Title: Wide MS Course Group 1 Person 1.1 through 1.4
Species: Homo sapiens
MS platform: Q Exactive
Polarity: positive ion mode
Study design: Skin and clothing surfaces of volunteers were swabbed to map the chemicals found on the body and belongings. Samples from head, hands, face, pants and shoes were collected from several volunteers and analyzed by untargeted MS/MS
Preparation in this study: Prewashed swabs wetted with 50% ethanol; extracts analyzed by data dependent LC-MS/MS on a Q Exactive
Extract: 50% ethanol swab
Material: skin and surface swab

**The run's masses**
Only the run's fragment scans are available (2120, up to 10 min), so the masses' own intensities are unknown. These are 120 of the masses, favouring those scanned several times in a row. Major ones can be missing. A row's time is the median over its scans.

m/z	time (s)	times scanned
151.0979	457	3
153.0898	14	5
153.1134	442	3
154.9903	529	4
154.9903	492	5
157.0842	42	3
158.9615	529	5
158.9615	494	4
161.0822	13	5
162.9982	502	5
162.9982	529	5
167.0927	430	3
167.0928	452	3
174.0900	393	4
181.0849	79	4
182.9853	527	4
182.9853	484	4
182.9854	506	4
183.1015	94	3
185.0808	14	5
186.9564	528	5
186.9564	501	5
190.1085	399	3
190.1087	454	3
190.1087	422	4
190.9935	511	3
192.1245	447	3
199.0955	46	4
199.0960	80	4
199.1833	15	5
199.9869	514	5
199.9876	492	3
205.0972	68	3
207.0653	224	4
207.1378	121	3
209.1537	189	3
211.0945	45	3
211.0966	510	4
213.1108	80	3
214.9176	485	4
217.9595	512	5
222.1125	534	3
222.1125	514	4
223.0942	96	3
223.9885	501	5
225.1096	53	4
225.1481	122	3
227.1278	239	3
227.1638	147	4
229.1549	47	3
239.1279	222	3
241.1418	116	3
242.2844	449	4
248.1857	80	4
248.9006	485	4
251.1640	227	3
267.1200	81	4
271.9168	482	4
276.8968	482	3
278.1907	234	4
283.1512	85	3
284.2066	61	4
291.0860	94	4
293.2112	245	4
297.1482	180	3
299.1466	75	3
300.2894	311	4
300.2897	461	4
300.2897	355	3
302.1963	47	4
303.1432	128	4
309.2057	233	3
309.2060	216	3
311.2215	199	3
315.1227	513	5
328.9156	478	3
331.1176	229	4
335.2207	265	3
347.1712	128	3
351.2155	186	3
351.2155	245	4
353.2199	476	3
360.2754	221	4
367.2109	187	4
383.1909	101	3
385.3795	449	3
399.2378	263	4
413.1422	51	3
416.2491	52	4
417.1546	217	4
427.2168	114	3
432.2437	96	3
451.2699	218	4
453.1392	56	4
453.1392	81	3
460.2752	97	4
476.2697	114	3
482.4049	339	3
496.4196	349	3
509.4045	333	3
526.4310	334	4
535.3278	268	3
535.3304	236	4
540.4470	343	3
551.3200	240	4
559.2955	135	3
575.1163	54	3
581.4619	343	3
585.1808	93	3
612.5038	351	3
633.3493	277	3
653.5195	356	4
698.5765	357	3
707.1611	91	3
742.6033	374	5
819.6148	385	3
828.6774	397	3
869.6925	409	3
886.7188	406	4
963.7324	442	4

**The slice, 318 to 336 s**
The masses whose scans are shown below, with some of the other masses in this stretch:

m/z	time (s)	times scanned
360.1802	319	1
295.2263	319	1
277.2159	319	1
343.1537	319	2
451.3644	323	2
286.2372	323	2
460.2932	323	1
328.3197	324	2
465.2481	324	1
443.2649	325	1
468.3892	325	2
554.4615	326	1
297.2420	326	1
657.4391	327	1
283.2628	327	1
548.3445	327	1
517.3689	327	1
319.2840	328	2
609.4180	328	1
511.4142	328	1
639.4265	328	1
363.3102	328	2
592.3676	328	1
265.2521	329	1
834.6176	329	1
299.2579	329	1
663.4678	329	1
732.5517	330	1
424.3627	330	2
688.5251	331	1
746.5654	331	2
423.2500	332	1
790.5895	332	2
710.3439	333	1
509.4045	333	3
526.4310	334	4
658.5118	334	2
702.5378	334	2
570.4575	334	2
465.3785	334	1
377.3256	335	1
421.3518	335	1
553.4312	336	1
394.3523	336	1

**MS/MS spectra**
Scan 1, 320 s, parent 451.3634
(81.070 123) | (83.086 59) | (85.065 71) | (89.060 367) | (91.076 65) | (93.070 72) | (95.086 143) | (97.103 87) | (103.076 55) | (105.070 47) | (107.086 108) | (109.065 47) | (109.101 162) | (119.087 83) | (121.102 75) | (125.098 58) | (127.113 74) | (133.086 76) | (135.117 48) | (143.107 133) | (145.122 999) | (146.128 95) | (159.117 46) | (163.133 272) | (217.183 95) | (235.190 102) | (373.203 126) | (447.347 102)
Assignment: Ion C24H51O7+, likely [M+H]+ of C24H50O7; structure open. A better scan would help confirm this. Confidence 0.90.
Peaks: 81.070 = C6H9+ | 83.086 = C6H11+ | 85.065 = C5H9O+ | 91.076 = C4H11O2+ | 93.070 = C7H9+ | 95.086 = C7H11+ | 103.076 = C5H11O2+ | 105.070 = C8H9+ | 107.086 = C8H11+ | 109.065 = C7H9O+ | 109.101 = C8H13+ | 121.102 = C9H13+ | 135.117 = C10H15+ | 143.107 = C8H15O2+ | 145.122 = C8H17O2+ | 159.117 = C12H15+ | 163.133 = C8H19O3+ | 235.190 = C12H27O4+
Possible structures for C24H50O7 [M+H]+ (probability): Hexaethylene glycol monododecyl ether, CCCCCCCCCCCCOCCOCCOCCOCCOCCOCCO: 50% | other: 50%

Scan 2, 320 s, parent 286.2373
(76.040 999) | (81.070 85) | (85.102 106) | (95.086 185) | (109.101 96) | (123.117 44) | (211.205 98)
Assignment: C16H31NO3, [M+H]+: Gly-C14:0 or an isomer (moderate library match). CCCCCCCCCCCCCC(=O)NCC(=O)O Chain isomers are possible.
Peaks: 76.040 = C2H6NO2+ | 81.070 = C6H9+ | 85.102 = C6H13+ | 95.086 = C7H11+ | 109.101 = C8H13+ | 123.117 = C9H15+ | 211.205 = C14H27O+ (C2H5NO2 lost)

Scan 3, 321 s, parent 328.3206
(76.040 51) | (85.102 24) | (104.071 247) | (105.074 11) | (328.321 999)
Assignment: Ion formula C20H42NO2+; adduct and structure open. Confidence 0.99.
Peaks: 76.040 = C2H6NO2+ | 85.102 = C6H13+ | 104.071 = C4H10NO2+ | 328.321 = C20H42NO2+ precursor
Possible structures for C20H41NO2 [M+H]+ (probability): carboxymethyl-hexadecyl-dimethylazanium, CCCCCCCCCCCCCCCC[N+](C)(C)CC(=O)[O-]: 43% | other: 57%

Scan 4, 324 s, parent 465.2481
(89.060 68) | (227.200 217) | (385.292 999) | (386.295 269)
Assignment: Ion C20H42NaO8S+, likely [M+Na]+ of C20H42O8S; structure open. Confidence 0.77.
Peaks: 89.060 = C4H9O2+ | 227.200 = C14H27O2+ | 385.292 = C20H42NaO5+ (SO3 lost)
Possible structures for C20H42O8S [M+Na]+ (probability): CCCCCCCCCCCCOCCOCCOCCOCCOS(=O)(=O)O: 23% | other: 77%

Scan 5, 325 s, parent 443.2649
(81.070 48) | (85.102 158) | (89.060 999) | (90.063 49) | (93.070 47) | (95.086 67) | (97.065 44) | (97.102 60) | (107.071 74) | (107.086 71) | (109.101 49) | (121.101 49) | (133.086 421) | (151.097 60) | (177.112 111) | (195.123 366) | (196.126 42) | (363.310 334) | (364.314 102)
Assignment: Appears at about the same time as scan 4, and together they fit one molecule, C20H42O8S, as [M+Na]+ there and [M+H]+ here. [M+H]+ of C20H42O8S; probably CCCCCCCCCCCCOCCOCCOCCOCCOS(=O)(=O)O or a near isomer. Confidence 0.72.
Peaks: 81.070 = C6H9+ | 85.102 = C6H13+ | 89.060 = C4H9O2+ | 93.070 = C7H9+ | 95.086 = C7H11+ | 97.065 = C6H9O+ | 97.102 = C7H13+ | 107.071 = C4H11O3+ | 107.086 = C8H11+ | 109.101 = C8H13+ | 121.101 = C9H13+ | 133.086 = C6H13O3+ | 151.097 = C6H15O4+ | 177.112 = C8H17O4+ | 195.123 = C8H19O5+ | 363.310 = C20H43O5+ (SO3 lost)

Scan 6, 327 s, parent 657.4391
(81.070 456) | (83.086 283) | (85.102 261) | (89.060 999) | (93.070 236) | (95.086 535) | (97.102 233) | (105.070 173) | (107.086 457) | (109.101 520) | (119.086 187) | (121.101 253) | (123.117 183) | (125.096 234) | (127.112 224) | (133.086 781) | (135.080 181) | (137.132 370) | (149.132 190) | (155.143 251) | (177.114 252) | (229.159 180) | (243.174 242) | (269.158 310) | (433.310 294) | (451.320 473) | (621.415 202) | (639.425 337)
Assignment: Small ions: 149.132 C11H17+, 137.132 C10H17+, 135.080 C9H11O+, 133.086 C6H13O3+, 127.112 C8H15O+, 125.096 C8H13O+, 123.117 C9H15+, 121.101 C9H13+, 119.086 C9H11+, 109.101 C8H13+, 107.086 C8H11+, 105.070 C8H9+, 97.102 C7H13+, 95.086 C7H11+, 93.070 C7H9+, 89.060 C4H9O2+, 85.102 C6H13+, 83.086 C6H11+, 81.070 C6H9+. Often a marker: 133.086 (polyethylene glycol unit), 89.060 (polyethylene glycol unit); isomers are possible. Tentative formulas, best first: C31H67N2O8P2+, score 0.09. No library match.

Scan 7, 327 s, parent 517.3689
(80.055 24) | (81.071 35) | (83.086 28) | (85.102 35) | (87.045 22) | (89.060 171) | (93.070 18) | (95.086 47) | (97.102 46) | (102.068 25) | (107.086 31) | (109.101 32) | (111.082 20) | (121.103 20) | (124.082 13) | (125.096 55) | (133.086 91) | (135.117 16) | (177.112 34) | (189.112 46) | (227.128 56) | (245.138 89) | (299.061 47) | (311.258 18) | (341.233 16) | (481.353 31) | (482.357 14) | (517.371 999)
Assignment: Best ion formula, uncertain: C26H54NaO8+. This ion alone may not settle the call. Confidence 0.52.
Peaks: 81.071 = C6H9+ | 83.086 = C6H11+ | 85.102 = C6H13+ | 87.045 = C4H7O2+ | 89.060 = C4H9O2+ | 93.070 = C7H9+ | 95.086 = C7H11+ | 97.102 = C7H13+ | 107.086 = C8H11+ | 109.101 = C8H13+ | 125.096 = C8H13O+ | 133.086 = C6H13O3+ | 135.117 = C10H15+ | 177.112 = C8H17O4+ | 189.112 = C9H17O4+ | 227.128 = C12H19O4+ | 245.138 = C12H21O5+ | 517.371 = C26H54NaO8+ precursor

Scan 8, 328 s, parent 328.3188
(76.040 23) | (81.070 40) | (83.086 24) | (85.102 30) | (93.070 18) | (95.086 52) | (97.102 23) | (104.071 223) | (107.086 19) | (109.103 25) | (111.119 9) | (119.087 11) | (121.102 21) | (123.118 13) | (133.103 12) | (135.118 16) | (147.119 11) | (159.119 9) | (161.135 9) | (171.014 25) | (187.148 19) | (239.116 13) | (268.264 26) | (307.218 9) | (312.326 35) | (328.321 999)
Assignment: Ion C20H42NO2+, likely [M+H]+ of C20H41NO2; structure open. Confidence 0.74.
Peaks: 76.040 = C2H6NO2+ | 81.070 = C6H9+ | 83.086 = C6H11+ | 85.102 = C6H13+ | 93.070 = C7H9+ | 95.086 = C7H11+ | 97.102 = C7H13+ | 104.071 = C4H10NO2+ | 107.086 = C8H11+ | 121.102 = C9H13+ | 268.264 = C17H34NO+ (C3H8O lost) | 328.321 = C20H42NO2+ precursor

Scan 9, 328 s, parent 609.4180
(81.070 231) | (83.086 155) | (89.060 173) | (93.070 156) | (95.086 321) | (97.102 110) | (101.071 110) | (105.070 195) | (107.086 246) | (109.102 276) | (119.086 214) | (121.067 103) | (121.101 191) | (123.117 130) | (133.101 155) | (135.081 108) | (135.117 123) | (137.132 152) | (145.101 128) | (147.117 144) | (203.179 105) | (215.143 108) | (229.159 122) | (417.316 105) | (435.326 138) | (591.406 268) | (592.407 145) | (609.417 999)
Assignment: Best ion formula, uncertain: C38H57O6+. Confidence 0.64.
Peaks: 81.070 = C6H9+ | 83.086 = C6H11+ | 93.070 = C7H9+ | 95.086 = C7H11+ | 97.102 = C7H13+ | 105.070 = C8H9+ | 107.086 = C8H11+ | 109.102 = C8H13+ | 119.086 = C9H11+ | 121.101 = C9H13+ | 123.117 = C9H15+ | 133.101 = C10H13+ | 135.081 = C9H11O+ | 135.117 = C10H15+ | 137.132 = C10H17+ | 145.101 = C11H13+ | 147.117 = C11H15+ | 203.179 = C15H23+ | 215.143 = C15H19O+ | 229.159 = C16H21O+ | 417.316 = C30H41O+ | 435.326 = C30H43O2+ | 591.406 = C38H55O5+ (H2O lost) | 609.417 = C38H57O6+ precursor

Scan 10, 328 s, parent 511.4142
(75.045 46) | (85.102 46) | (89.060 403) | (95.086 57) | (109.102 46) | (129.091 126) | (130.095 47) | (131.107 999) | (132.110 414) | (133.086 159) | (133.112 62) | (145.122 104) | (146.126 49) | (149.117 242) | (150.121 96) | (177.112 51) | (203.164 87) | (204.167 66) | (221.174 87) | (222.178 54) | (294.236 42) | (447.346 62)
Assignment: Small ions: 149.117 C7H17O3+, 145.122 C8H17O2+, 133.086 C6H13O3+, 131.107 C7H15O2+, 129.091 C7H13O2+, 95.086 C7H11+, 89.060 C4H9O2+. Often a marker: 133.086 (polyethylene glycol unit), 89.060 (polyethylene glycol unit); isomers are possible. No confident formula. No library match.

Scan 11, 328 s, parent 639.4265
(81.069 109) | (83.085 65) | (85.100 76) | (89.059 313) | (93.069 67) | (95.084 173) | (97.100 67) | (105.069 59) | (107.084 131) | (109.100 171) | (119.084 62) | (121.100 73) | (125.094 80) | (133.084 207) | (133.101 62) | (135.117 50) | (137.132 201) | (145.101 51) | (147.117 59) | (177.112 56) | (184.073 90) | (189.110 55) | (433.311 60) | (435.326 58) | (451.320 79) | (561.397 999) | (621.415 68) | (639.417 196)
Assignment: Small ions: 147.117 C11H15+, 145.101 C11H13+, 137.132 C10H17+, 135.117 C10H15+, 133.101 C10H13+. No confident formula. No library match.

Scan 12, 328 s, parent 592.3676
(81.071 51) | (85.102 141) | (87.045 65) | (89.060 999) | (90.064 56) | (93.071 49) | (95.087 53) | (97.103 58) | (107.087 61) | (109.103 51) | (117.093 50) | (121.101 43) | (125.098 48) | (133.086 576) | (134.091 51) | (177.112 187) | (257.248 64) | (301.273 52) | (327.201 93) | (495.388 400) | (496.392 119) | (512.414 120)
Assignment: Small ions: 133.086 C6H13O3+, 89.060 C4H9O2+, 85.102 C6H13+. Often a marker: 133.086 (polyethylene glycol unit), 89.060 (polyethylene glycol unit); isomers are possible. No confident formula. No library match.

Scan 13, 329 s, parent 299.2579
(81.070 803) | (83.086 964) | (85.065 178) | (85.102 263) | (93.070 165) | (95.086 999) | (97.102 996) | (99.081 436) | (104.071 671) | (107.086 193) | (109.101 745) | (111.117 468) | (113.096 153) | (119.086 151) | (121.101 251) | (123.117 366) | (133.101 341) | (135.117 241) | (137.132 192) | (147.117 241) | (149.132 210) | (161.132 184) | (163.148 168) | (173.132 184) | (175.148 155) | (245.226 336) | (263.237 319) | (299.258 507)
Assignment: Ion C18H35O3+, likely [M+H]+ of C18H34O3; structure open. Confidence 0.79.
Peaks: 81.070 = C6H9+ | 83.086 = C6H11+ | 85.065 = C5H9O+ | 85.102 = C6H13+ | 93.070 = C7H9+ | 95.086 = C7H11+ | 97.102 = C7H13+ | 99.081 = C6H11O+ | 107.086 = C8H11+ | 109.101 = C8H13+ | 111.117 = C8H15+ | 113.096 = C7H13O+ | 119.086 = C9H11+ | 121.101 = C9H13+ | 123.117 = C9H15+ | 133.101 = C10H13+ | 135.117 = C10H15+ | 137.132 = C10H17+ | 147.117 = C11H15+ | 149.132 = C11H17+ | 161.132 = C12H17+ | 163.148 = C12H19+ | 245.226 = C18H29+ (3 H2O lost) | 263.237 = C18H31O+ (2 H2O lost) | 299.258 = C18H35O3+ precursor
Possible structures for C18H34O3 [M+H]+ (probability): FA 18:1+1O, CCCCCCCCC1OC1CCCCCCCC(=O)O: 31% | 10-Oxooctadecanoic acid, CCCCCCCCC(=O)CCCCCCCCC(=O)O: 5% | 12-Oxooctadecanoic acid, CCCCCCC(=O)CCCCCCCCCCC(=O)O: 4% | other: 60%

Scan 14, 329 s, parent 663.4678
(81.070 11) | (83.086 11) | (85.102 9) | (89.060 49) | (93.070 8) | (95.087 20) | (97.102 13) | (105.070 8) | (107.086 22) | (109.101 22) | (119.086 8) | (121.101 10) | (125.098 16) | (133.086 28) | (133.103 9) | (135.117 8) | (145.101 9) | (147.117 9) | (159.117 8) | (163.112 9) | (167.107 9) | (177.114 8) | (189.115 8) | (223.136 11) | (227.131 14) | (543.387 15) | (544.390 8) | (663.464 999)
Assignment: Ion C33H68NaO11+, likely [M+Na]+ of C33H68O11; structure open. This ion alone may not settle the call. Confidence 0.71.
Peaks: 81.070 = C6H9+ | 83.086 = C6H11+ | 85.102 = C6H13+ | 89.060 = C4H9O2+ | 93.070 = C7H9+ | 97.102 = C7H13+ | 105.070 = C8H9+ | 107.086 = C8H11+ | 109.101 = C8H13+ | 119.086 = C9H11+ | 121.101 = C9H13+ | 133.086 = C6H13O3+ | 135.117 = C10H15+ | 145.101 = C11H13+ | 147.117 = C11H15+ | 159.117 = C12H15+ | 163.112 = C11H15O+ | 167.107 = C10H15O2+ | 543.387 = C28H56NaO8+ | 663.464 = C33H68NaO11+ precursor

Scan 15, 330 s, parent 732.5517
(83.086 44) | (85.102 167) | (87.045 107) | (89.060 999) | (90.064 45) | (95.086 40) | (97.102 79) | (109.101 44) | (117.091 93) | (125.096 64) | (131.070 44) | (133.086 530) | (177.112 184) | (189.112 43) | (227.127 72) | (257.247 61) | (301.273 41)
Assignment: Tentative formulas, best first: C40H79NO8P+, score 0.63. If right, neutral C40H78NO8P, [M+H]+. If C40H79NO8P+: assigned product ions: 301.273 C18H37O3+, 257.247 C16H33O2+, 227.127 C12H19O4+, 189.112 C9H17O4+, 131.070 C6H11O3+, 125.096 C8H13O+, 117.091 C6H13O2+, 109.101 C8H13+, 97.102 C7H13+, 95.086 C7H11+, 87.045 C4H7O2+, 85.102 C6H13+, 83.086 C6H11+. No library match.

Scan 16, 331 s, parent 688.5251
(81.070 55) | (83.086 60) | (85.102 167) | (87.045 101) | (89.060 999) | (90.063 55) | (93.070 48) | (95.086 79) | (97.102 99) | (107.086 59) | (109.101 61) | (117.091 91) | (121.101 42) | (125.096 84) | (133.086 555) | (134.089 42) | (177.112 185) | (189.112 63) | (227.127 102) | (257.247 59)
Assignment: Small ions: 133.086 C6H13O3+, 125.096 C8H13O+, 117.091 C6H13O2+, 109.101 C8H13+, 107.086 C8H11+, 97.102 C7H13+, 95.086 C7H11+, 89.060 C4H9O2+, 87.045 C4H7O2+, 85.102 C6H13+, 83.086 C6H11+, 81.070 C6H9+. Often a marker: 133.086 (polyethylene glycol unit), 89.060 (polyethylene glycol unit); isomers are possible. No confident formula. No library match.

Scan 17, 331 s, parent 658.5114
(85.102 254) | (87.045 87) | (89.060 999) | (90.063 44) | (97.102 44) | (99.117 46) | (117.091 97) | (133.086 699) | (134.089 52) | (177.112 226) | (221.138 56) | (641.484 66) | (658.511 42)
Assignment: Appears at about the same time as scan 14, and the two masses fit one molecule, C33H68O11, as [M+Na]+ there and [M+NH4]+ here. [M+NH4]+ of C33H68O11; a weak lead is C13-Alcohol-10-ethoxylate, CCCCCCCCCCCCCOCCOCCOCCOCCOCCOCCOCCOCCOCCOCCO or something close to it. Confidence 0.52.
Peaks: 85.102 = C6H13+ | 87.045 = C4H7O2+ | 89.060 = C4H9O2+ | 97.102 = C7H13+ | 99.117 = C7H15+ | 117.091 = C6H13O2+ | 133.086 = C6H13O3+ | 177.112 = C8H17O4+ | 221.138 = C10H21O5+ | 641.484 = C33H69O11+ (NH3 lost) | 658.511 = C33H72NO11+ precursor
Possible structures for C33H68O11 [M+NH4]+ (probability): C13-Alcohol-10-ethoxylate, CCCCCCCCCCCCCOCCOCCOCCOCCOCCOCCOCCOCCOCCOCCO: 41% | CC(C)CCCCCCCCCCOCCOCCOCCOCCOCCOCCOCCOCCOCCOCCO: 5% | other: 54%

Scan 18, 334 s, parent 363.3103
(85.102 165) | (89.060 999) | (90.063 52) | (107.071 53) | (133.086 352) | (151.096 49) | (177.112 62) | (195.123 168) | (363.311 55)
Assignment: Ion formula C20H43O5+; adduct and structure open. Confidence 1.00.
Peaks: 85.102 = C6H13+ | 107.071 = C4H11O3+ | 151.096 = C6H15O4+ | 195.123 = C8H19O5+ | 363.311 = C20H43O5+ precursor

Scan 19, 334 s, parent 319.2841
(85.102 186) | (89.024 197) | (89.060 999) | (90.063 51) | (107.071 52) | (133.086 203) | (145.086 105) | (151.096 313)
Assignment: C18H38O4, [M+H]+: Triethylene Glycol Monododecyl Ether or an isomer (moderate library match). CCCCCCCCCCCCOCCOCCOCCO Chain isomers are possible.
Peaks: 85.102 = C6H13+ | 107.071 = C4H11O3+ | 151.096 = C6H15O4+

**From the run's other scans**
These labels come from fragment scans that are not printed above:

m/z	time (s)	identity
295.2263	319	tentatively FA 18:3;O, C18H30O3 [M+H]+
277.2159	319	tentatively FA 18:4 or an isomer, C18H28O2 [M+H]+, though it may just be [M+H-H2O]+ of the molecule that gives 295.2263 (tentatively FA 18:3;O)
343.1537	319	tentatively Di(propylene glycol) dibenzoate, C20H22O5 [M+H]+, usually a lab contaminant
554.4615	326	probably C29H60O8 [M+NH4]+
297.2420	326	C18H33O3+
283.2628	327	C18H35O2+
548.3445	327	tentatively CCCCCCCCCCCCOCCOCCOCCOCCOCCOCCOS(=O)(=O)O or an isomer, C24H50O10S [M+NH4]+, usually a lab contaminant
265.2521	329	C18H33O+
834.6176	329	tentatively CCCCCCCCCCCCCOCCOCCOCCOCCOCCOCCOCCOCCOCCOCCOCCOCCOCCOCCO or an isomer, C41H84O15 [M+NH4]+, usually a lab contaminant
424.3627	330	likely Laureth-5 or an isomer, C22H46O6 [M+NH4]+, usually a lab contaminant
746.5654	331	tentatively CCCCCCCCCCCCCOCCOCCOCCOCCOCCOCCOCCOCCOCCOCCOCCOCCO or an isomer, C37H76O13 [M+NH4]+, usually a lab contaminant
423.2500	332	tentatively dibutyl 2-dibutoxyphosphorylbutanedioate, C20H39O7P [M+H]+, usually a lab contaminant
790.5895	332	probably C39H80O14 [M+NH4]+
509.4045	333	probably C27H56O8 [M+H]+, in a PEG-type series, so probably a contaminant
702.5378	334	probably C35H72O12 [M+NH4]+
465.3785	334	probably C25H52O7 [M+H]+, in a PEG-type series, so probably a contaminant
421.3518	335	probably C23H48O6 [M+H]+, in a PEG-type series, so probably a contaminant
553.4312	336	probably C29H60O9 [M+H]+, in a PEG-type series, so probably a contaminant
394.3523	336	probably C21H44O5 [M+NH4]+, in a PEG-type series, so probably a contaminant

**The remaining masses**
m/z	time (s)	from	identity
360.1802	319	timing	probably [M+NH4]+ of the molecule that gives 343.1537 (tentatively Di(propylene glycol) dibenzoate), usually a lab contaminant
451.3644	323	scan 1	probably C24H50O7 [M+H]+
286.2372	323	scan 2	tentatively Gly-C14:0 or an isomer, C16H31NO3 [M+H]+
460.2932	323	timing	probably [M+NH4]+ of the molecule that gives 443.2649 (likely CCCCCCCCCCCCOCCOCCOCCOCCOS(=O)(=O)O or an isomer), usually a lab contaminant
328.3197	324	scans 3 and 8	probably C20H41NO2 [M+H]+
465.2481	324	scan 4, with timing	probably [M+Na]+ of the molecule that gives 443.2649 (likely CCCCCCCCCCCCOCCOCCOCCOCCOS(=O)(=O)O or an isomer), usually a lab contaminant
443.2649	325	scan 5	likely CCCCCCCCCCCCOCCOCCOCCOCCOS(=O)(=O)O or an isomer, C20H42O8S [M+H]+, usually a lab contaminant
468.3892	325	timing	probably [M+NH4]+ of the molecule that gives 451.3644 (C24H50O7)
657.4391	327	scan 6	unknown
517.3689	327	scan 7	tentatively C26H54NaO8+
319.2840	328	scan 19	tentatively Triethylene Glycol Monododecyl Ether or an isomer, C18H38O4 [M+H]+, usually a lab contaminant
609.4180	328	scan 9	tentatively C38H57O6+
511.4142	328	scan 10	unknown
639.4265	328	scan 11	unknown
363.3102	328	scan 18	C20H43O5+
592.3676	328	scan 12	unknown
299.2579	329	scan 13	probably C18H34O3 [M+H]+
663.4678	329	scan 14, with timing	probably [M+Na]+ of the molecule that gives 658.5118 (tentatively C13-Alcohol-10-ethoxylate or an isomer), usually a lab contaminant
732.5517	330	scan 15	unknown
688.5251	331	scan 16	unknown
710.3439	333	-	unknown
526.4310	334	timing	probably [M+NH4]+ of the molecule that gives 509.4045 (C27H56O8), in a PEG-type series, so probably a contaminant
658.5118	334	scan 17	tentatively C13-Alcohol-10-ethoxylate or an isomer, C33H68O11 [M+NH4]+, usually a lab contaminant
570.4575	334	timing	probably [M+NH4]+ of the molecule that gives 553.4312 (C29H60O9), in a PEG-type series, so probably a contaminant
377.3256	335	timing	probably [M+H]+ of the molecule that gives 394.3523 (C21H44O5), in a PEG-type series, so probably a contaminant

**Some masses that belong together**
- At 319 s, 2 masses probably come from one molecule, tentatively Di(propylene glycol) dibenzoate (C20H22O5), usually a lab contaminant: 343.1537 [M+H]+ and 360.1802 [M+NH4]+.
- At 323 s, 2 masses probably come from one molecule, C24H50O7: 451.3644 [M+H]+ and 468.3892 [M+NH4]+.
- At 325 s, 3 masses probably come from one molecule, likely CCCCCCCCCCCCOCCOCCOCCOCCOS(=O)(=O)O or an isomer (C20H42O8S), usually a lab contaminant: 443.2649 [M+H]+, 465.2481 [M+Na]+ and 460.2932 [M+NH4]+.
- At 333 s, 2 masses probably come from one molecule, C27H56O8, in a PEG-type series, so probably a contaminant: 509.4045 [M+H]+ and 526.4310 [M+NH4]+.
- At 334 s, 2 masses probably come from one molecule, tentatively C13-Alcohol-10-ethoxylate or an isomer (C33H68O11), usually a lab contaminant: 658.5118 [M+NH4]+ and 663.4678 [M+Na]+.
- At 336 s, 2 masses probably come from one molecule, C29H60O9, in a PEG-type series, so probably a contaminant: 553.4312 [M+H]+ and 570.4575 [M+NH4]+.
- At 336 s, 2 masses probably come from one molecule, C21H44O5, in a PEG-type series, so probably a contaminant: 394.3523 [M+NH4]+ and 377.3256 [M+H]+.